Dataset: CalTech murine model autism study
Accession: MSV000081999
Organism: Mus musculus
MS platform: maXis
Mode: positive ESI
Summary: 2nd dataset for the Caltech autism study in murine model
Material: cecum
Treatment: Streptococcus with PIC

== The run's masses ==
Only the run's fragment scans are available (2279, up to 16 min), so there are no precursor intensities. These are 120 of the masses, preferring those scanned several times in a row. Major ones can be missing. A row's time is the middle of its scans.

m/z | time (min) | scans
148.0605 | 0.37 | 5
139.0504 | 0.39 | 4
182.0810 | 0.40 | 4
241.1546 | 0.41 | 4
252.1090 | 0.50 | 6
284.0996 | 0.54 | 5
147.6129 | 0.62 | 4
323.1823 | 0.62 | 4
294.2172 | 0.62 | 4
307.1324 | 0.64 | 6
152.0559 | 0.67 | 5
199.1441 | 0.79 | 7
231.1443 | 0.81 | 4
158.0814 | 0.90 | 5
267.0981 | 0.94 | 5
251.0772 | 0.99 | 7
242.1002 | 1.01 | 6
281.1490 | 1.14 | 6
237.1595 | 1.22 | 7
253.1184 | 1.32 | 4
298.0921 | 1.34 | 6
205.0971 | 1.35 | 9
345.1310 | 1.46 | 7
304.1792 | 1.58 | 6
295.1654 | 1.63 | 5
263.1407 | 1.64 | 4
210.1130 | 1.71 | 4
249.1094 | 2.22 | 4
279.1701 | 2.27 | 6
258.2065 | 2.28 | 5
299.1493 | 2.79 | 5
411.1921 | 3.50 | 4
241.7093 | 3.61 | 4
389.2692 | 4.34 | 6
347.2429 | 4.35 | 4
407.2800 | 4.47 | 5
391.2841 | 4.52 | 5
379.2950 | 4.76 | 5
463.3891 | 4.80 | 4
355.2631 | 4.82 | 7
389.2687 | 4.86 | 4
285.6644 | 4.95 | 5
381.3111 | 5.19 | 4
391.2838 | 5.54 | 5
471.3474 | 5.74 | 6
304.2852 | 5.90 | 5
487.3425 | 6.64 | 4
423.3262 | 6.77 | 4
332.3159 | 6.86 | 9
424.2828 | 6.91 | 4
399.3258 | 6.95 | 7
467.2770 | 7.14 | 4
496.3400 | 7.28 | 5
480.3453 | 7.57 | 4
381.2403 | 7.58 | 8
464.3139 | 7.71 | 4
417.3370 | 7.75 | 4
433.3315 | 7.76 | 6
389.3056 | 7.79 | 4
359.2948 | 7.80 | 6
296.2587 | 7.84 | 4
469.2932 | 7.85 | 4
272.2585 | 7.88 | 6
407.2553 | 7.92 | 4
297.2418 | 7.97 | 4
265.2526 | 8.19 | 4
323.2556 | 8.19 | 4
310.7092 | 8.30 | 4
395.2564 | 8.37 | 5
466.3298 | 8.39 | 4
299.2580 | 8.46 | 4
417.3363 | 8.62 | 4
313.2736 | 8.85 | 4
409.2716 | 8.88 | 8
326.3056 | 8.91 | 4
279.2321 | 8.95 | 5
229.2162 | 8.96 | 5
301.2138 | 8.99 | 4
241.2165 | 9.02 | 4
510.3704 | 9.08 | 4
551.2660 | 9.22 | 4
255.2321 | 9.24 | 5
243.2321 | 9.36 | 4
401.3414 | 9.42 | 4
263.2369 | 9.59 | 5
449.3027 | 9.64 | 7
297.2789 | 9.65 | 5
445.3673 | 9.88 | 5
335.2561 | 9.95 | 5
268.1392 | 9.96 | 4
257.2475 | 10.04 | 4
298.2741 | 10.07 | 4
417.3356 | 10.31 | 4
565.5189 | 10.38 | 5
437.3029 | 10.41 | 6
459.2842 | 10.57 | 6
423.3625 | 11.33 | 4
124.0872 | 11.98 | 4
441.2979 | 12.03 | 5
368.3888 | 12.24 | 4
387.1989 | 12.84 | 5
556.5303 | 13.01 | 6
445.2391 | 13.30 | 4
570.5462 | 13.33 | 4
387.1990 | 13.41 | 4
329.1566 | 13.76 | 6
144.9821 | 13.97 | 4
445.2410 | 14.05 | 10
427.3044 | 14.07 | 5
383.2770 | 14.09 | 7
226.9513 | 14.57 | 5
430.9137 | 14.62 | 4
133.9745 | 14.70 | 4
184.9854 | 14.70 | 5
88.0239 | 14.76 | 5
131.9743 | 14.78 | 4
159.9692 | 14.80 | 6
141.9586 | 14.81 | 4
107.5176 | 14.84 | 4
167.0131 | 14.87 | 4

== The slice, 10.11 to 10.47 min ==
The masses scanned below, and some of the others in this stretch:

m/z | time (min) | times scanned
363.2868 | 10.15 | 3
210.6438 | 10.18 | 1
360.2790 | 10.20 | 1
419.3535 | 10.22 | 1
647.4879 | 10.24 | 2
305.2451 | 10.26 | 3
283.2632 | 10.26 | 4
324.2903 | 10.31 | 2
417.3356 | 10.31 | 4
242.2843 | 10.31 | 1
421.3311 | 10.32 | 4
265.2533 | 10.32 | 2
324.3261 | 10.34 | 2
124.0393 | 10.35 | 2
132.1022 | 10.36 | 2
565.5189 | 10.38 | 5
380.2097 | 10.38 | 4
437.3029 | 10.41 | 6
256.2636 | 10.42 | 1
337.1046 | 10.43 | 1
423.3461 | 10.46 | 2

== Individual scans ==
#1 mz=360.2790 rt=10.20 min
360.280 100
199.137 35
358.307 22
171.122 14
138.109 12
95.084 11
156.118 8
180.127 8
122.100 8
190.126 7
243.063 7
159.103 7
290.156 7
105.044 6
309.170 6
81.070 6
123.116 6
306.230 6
By mass alone: 81.070 C6H9+.

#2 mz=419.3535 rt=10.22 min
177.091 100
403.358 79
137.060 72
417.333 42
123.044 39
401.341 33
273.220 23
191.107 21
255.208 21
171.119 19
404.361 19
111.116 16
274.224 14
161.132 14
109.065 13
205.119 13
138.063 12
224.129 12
Ion formula probably C27H47O3+.
Annotated peaks: 109.065 C7H9O+ | 111.116 C8H15+ | 123.044 C7H7O2+ | 137.060 C8H9O2+ | 161.132 C12H17+ | 177.091 C11H13O2+ | 191.107 C12H15O2+ | 273.220 C19H29O+ | 401.341 C27H45O2+

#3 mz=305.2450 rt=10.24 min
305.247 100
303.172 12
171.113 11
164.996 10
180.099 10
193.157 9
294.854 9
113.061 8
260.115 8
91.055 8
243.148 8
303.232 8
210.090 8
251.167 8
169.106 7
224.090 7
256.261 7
Ion formula probably C20H33O2+. A better scan would help confirm this.

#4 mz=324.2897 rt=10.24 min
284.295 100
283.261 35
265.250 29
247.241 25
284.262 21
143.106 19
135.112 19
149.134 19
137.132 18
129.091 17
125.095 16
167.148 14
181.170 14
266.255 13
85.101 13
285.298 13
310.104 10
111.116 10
Ion formula C20H38NO2+; adduct and structure open.
Annotated peaks: 85.101 C6H13+ | 111.116 C8H15+ | 125.095 C8H13O+ | 129.091 C7H13O2+ | 137.132 C10H17+ | 143.106 C8H15O2+ | 247.241 C18H31+

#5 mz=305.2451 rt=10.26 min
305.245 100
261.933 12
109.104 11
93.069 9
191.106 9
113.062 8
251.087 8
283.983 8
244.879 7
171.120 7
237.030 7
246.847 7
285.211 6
Ion formula probably C20H33O2+. A better scan would help confirm this.

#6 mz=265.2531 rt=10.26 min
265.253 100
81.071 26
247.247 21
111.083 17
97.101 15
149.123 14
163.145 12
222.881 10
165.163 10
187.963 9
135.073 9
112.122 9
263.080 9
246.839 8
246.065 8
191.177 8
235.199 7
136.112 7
Ion C18H33O+, likely [M+H]+ of C18H32O; structure open.

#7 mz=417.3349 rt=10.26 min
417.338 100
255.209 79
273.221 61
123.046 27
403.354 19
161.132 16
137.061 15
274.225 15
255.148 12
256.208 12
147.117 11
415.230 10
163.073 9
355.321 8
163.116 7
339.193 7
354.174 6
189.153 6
Ion C27H45O3+, likely [M+H]+ of C27H44O3; structure open.
Chance of each structure for C27H44O3 [M+H]+: Tigogenin, CC1CCC2(OC1)OC1CC3C4CCC5CC(O)CCC5(C)C4CCC3(C)C1C2C, p=0.25 | CC1=C(CCC(C)CO)OC2CC3C4CCC5CC(O)CCC5(C)C4CCC3(C)C12, p=0.10 | CC1CCC2(OC1)OC1CC3C4CCC5CCC(O)CC5(C)C4CCC3(C)C1C2C, p=0.06 | not listed, p=0.59
Annotated peaks: 137.061 C8H9O2+ | 147.117 C11H15+ | 161.132 C12H17+ | 255.209 C19H27+ | 273.221 C19H29O+ | 417.338 C27H45O3+ precursor

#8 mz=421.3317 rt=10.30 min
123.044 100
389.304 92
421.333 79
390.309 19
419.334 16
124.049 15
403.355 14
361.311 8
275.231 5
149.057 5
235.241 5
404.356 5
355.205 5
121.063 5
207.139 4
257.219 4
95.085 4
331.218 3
Ion formula probably C26H45O4+. A better scan would help confirm this.
Annotated peaks: 123.044 C7H7O2+ | 207.139 C13H19O2+ | 235.241 C17H31+ | 361.311 C24H41O2+ | 389.304 C25H41O3+ | 421.333 C26H45O4+ precursor

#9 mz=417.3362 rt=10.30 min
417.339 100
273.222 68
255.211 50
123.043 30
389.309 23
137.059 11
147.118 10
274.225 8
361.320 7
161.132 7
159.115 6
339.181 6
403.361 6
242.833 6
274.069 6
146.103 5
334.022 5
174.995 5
Tentatively Tigogenin, CC1CCC2(OC1)OC1CC3C4CCC5CC(O)CCC5(C)C4CCC3(C)C1C2C or a related isomer (C27H44O3, [M+H]+). Likely class: Steroids and steroid derivatives.
Chance of each structure for C27H44O3 [M+H]+: Tigogenin, CC1CCC2(OC1)OC1CC3C4CCC5CC(O)CCC5(C)C4CCC3(C)C1C2C, p=0.15 | CC1CCC2(OC1)OC1CC3C4CCC5CCC(O)CC5(C)C4CCC3(C)C1C2C, p=0.09 | CC1=C(CCC(C)CO)OC2CC3C4CCC5CC(O)CCC5(C)C4CCC3(C)C12, p=0.08 | CC1CCC2(OC1)OC1CC3C4CCC5C(O)CCCC5(C)C4CCC3(C)C1C2C, p=0.05 | CC1CCC2(OC1)OC1CC3C4CCC5CCCCC5(CO)C4CCC3(C)C1C2C, p=0.04 | not listed, p=0.59
Annotated peaks: 123.043 C7H7O2+ | 137.059 C8H9O2+ | 161.132 C12H17+ | 255.211 C19H27+ | 273.222 C19H29O+ | 417.339 C27H45O3+ precursor

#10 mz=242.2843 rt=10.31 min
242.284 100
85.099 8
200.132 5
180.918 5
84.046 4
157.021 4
Ion formula C16H36N+; adduct and structure open.

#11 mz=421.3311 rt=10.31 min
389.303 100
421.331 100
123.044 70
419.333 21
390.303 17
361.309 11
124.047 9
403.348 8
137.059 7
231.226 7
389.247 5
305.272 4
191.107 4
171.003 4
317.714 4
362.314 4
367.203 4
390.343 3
Ion formula probably C26H45O4+.
Annotated peaks: 123.044 C7H7O2+ | 137.059 C8H9O2+ | 191.107 C12H15O2+ | 361.309 C24H41O2+ | 389.303 C25H41O3+ | 421.331 C26H45O4+ precursor

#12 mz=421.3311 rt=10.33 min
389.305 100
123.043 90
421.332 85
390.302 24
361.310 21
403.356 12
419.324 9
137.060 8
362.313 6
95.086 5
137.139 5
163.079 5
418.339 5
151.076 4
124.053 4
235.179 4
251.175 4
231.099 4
Ion formula probably C26H45O4+. A better scan would help confirm this.
Annotated peaks: 95.086 C7H11+ | 123.043 C7H7O2+ | 137.060 C8H9O2+ | 151.076 C9H11O2+ | 361.310 C24H41O2+ | 389.305 C25H41O3+ | 421.332 C26H45O4+ precursor

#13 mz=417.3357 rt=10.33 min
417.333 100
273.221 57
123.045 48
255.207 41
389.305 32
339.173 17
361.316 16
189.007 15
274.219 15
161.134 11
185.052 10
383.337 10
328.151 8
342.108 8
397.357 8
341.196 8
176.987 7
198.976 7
Ion formula C27H45O3+; adduct and structure open.

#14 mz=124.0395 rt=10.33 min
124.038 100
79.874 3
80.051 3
Ion formula probably C6H6NO2+. A better scan would help confirm this.

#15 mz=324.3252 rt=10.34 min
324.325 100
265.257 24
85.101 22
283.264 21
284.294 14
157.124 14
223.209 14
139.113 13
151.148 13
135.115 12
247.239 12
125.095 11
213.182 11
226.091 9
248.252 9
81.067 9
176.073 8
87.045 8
Ion formula probably C21H42NO+. A better scan would help confirm this.

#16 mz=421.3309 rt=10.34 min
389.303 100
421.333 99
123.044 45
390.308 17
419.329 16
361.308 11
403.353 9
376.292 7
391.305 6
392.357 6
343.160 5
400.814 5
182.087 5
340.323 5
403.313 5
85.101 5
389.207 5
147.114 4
Ion C26H45O4+, likely [M+H]+ of C26H44O4; structure open.
Annotated peaks: 85.101 C6H13+ | 123.044 C7H7O2+ | 361.308 C24H41O2+ | 389.303 C25H41O3+

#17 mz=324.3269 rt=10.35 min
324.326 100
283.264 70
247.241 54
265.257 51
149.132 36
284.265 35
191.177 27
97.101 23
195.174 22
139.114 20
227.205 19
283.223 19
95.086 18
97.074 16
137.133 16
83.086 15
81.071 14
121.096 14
Ion formula probably C21H42NO+. A better scan would help confirm this. Much of the strong signal is not assigned to this ion.

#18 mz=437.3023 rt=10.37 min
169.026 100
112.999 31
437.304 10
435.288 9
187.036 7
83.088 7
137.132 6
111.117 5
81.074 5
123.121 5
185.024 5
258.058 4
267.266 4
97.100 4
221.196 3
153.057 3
Ion formula probably C22H46O6P+.
Chance of each structure for C22H45O6P [M+H]+: 2-[2-[(Z)-octadec-9-enoxy]ethoxy]ethyl dihydrogen phosphate, CCCCCCCCC=CCCCCCCCCOCCOCCOP(=O)(O)O, p=0.18 | 2-(2-octadec-1-enoxyethoxy)ethyl dihydrogen phosphate, CCCCCCCCCCCCCCCCC=COCCOCCOP(=O)(O)O, p=0.12 | CCCCCCCCC=CCCCCCCCCOCC(COP(=O)(O)O)OC, p=0.08 | CCCCCCCCC=CCCCCCCCCOC(C(CO)OC)P(=O)(O)O, p=0.07 | not listed, p=0.55
Annotated peaks: 111.117 C8H15+ | 112.999 CH6O4P+ | 137.132 C10H17+ | 169.026 C4H10O5P+ | 187.036 C4H12O6P+ | 267.266 C18H35O+ | 437.304 C22H46O6P+ precursor

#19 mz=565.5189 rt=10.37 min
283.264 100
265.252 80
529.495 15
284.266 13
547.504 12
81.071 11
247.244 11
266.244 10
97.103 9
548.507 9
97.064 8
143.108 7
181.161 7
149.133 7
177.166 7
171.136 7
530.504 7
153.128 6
Ion formula C36H69O4+; adduct and structure open. A better scan would help confirm this.
Annotated peaks: 97.064 C6H9O+ | 149.133 C11H17+ | 153.128 C10H17O+ | 265.252 C18H33O+ | 283.264 C18H35O2+ | 529.495 C36H65O2+

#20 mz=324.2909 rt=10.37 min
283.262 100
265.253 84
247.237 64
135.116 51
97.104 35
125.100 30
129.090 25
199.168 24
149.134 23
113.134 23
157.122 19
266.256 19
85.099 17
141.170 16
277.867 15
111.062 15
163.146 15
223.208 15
Ion formula probably C20H38NO2+.

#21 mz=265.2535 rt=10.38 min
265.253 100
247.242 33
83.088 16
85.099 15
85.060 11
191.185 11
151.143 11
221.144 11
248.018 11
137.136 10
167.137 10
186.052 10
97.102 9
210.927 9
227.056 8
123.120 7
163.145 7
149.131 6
Ion formula C18H33O+; adduct and structure open.

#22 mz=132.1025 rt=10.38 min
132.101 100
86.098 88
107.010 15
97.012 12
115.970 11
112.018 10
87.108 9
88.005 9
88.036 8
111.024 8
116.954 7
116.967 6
Ion formula C6H14NO2+; adduct and structure open.

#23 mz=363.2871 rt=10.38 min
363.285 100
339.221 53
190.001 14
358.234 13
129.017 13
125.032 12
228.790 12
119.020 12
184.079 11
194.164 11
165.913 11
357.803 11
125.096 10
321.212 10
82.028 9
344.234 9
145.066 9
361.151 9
Ion formula probably C21H40NaO3+. This ion alone may not settle the call. Much of the strong signal is not assigned to this ion.

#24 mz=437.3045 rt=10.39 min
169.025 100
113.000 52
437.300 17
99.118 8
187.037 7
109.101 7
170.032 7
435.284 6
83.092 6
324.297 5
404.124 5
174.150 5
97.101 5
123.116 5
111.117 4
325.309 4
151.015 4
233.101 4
By mass alone: 109.101 C8H13+, 99.118 C7H15+. Candidate ion formulas, none certain: C22H46O6P+, score 0.10.

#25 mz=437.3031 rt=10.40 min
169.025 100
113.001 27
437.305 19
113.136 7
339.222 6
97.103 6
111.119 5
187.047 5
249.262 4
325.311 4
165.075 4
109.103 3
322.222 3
Ion formula probably C22H46O6P+.
Chance of each structure for C22H45O6P [M+H]+: 2-(2-octadec-1-enoxyethoxy)ethyl dihydrogen phosphate, CCCCCCCCCCCCCCCCC=COCCOCCOP(=O)(O)O, p=0.17 | 2-[2-[(Z)-octadec-9-enoxy]ethoxy]ethyl dihydrogen phosphate, CCCCCCCCC=CCCCCCCCCOCCOCCOP(=O)(O)O, p=0.11 | CCCCCCCCC=CCCCCCCCCOC(C(CO)OC)P(=O)(O)O, p=0.05 | C=CC(CC)(CCCCO)CCCCOCCCCC(CC)(CC)OP(=O)(O)O, p=0.03 | not listed, p=0.64
Annotated peaks: 113.001 CH6O4P+ | 169.025 C4H10O5P+ | 325.311 C21H41O2+ | 437.305 C22H46O6P+ precursor

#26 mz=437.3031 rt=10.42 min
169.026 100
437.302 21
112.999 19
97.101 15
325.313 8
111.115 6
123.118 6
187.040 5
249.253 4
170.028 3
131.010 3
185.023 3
By mass alone: 123.118 C9H15+, 97.101 C7H13+. Candidate ion formulas, none certain: C22H46O6P+, score 0.38.

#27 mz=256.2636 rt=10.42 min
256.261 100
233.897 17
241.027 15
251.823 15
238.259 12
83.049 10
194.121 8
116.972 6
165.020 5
Ion formula probably C16H34NO+. A better scan would help confirm this.

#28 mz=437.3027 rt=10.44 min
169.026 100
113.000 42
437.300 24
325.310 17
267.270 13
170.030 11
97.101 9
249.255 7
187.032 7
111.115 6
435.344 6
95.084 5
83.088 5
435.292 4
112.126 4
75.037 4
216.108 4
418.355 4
By mass alone: 111.115 C8H15+, 97.101 C7H13+. Candidate ion formulas, none certain: C22H46O6P+, score 0.47.

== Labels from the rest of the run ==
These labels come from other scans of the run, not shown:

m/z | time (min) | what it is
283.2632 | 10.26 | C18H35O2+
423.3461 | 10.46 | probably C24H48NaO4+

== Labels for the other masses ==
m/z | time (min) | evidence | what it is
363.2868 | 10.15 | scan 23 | tentatively C21H40NaO3+ (the spectrum may be mixed)
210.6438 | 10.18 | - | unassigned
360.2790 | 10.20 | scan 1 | unassigned
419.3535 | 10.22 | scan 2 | tentatively C27H47O3+
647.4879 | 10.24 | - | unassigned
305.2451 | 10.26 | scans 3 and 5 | tentatively C20H33O2+
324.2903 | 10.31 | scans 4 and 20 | C20H38NO2+
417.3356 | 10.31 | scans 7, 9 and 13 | tentatively Tigogenin or an isomer, C27H44O3 [M+H]+
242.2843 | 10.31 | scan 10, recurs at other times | probably C16H36N+ (perhaps background, or a peak's tail)
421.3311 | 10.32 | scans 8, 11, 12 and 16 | probably C26H44O4 [M+H]+
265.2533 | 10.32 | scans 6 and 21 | probably C18H32O [M+H]+
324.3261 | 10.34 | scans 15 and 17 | tentatively C21H42NO+
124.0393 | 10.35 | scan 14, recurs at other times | tentatively C6H6NO2+ (perhaps background, or a peak's tail)
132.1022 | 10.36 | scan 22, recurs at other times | probably C6H14NO2+ (perhaps background, or a peak's tail)
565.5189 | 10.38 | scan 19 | probably C36H69O4+
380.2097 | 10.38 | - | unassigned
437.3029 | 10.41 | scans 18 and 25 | tentatively C22H46O6P+
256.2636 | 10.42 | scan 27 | tentatively C16H34NO+
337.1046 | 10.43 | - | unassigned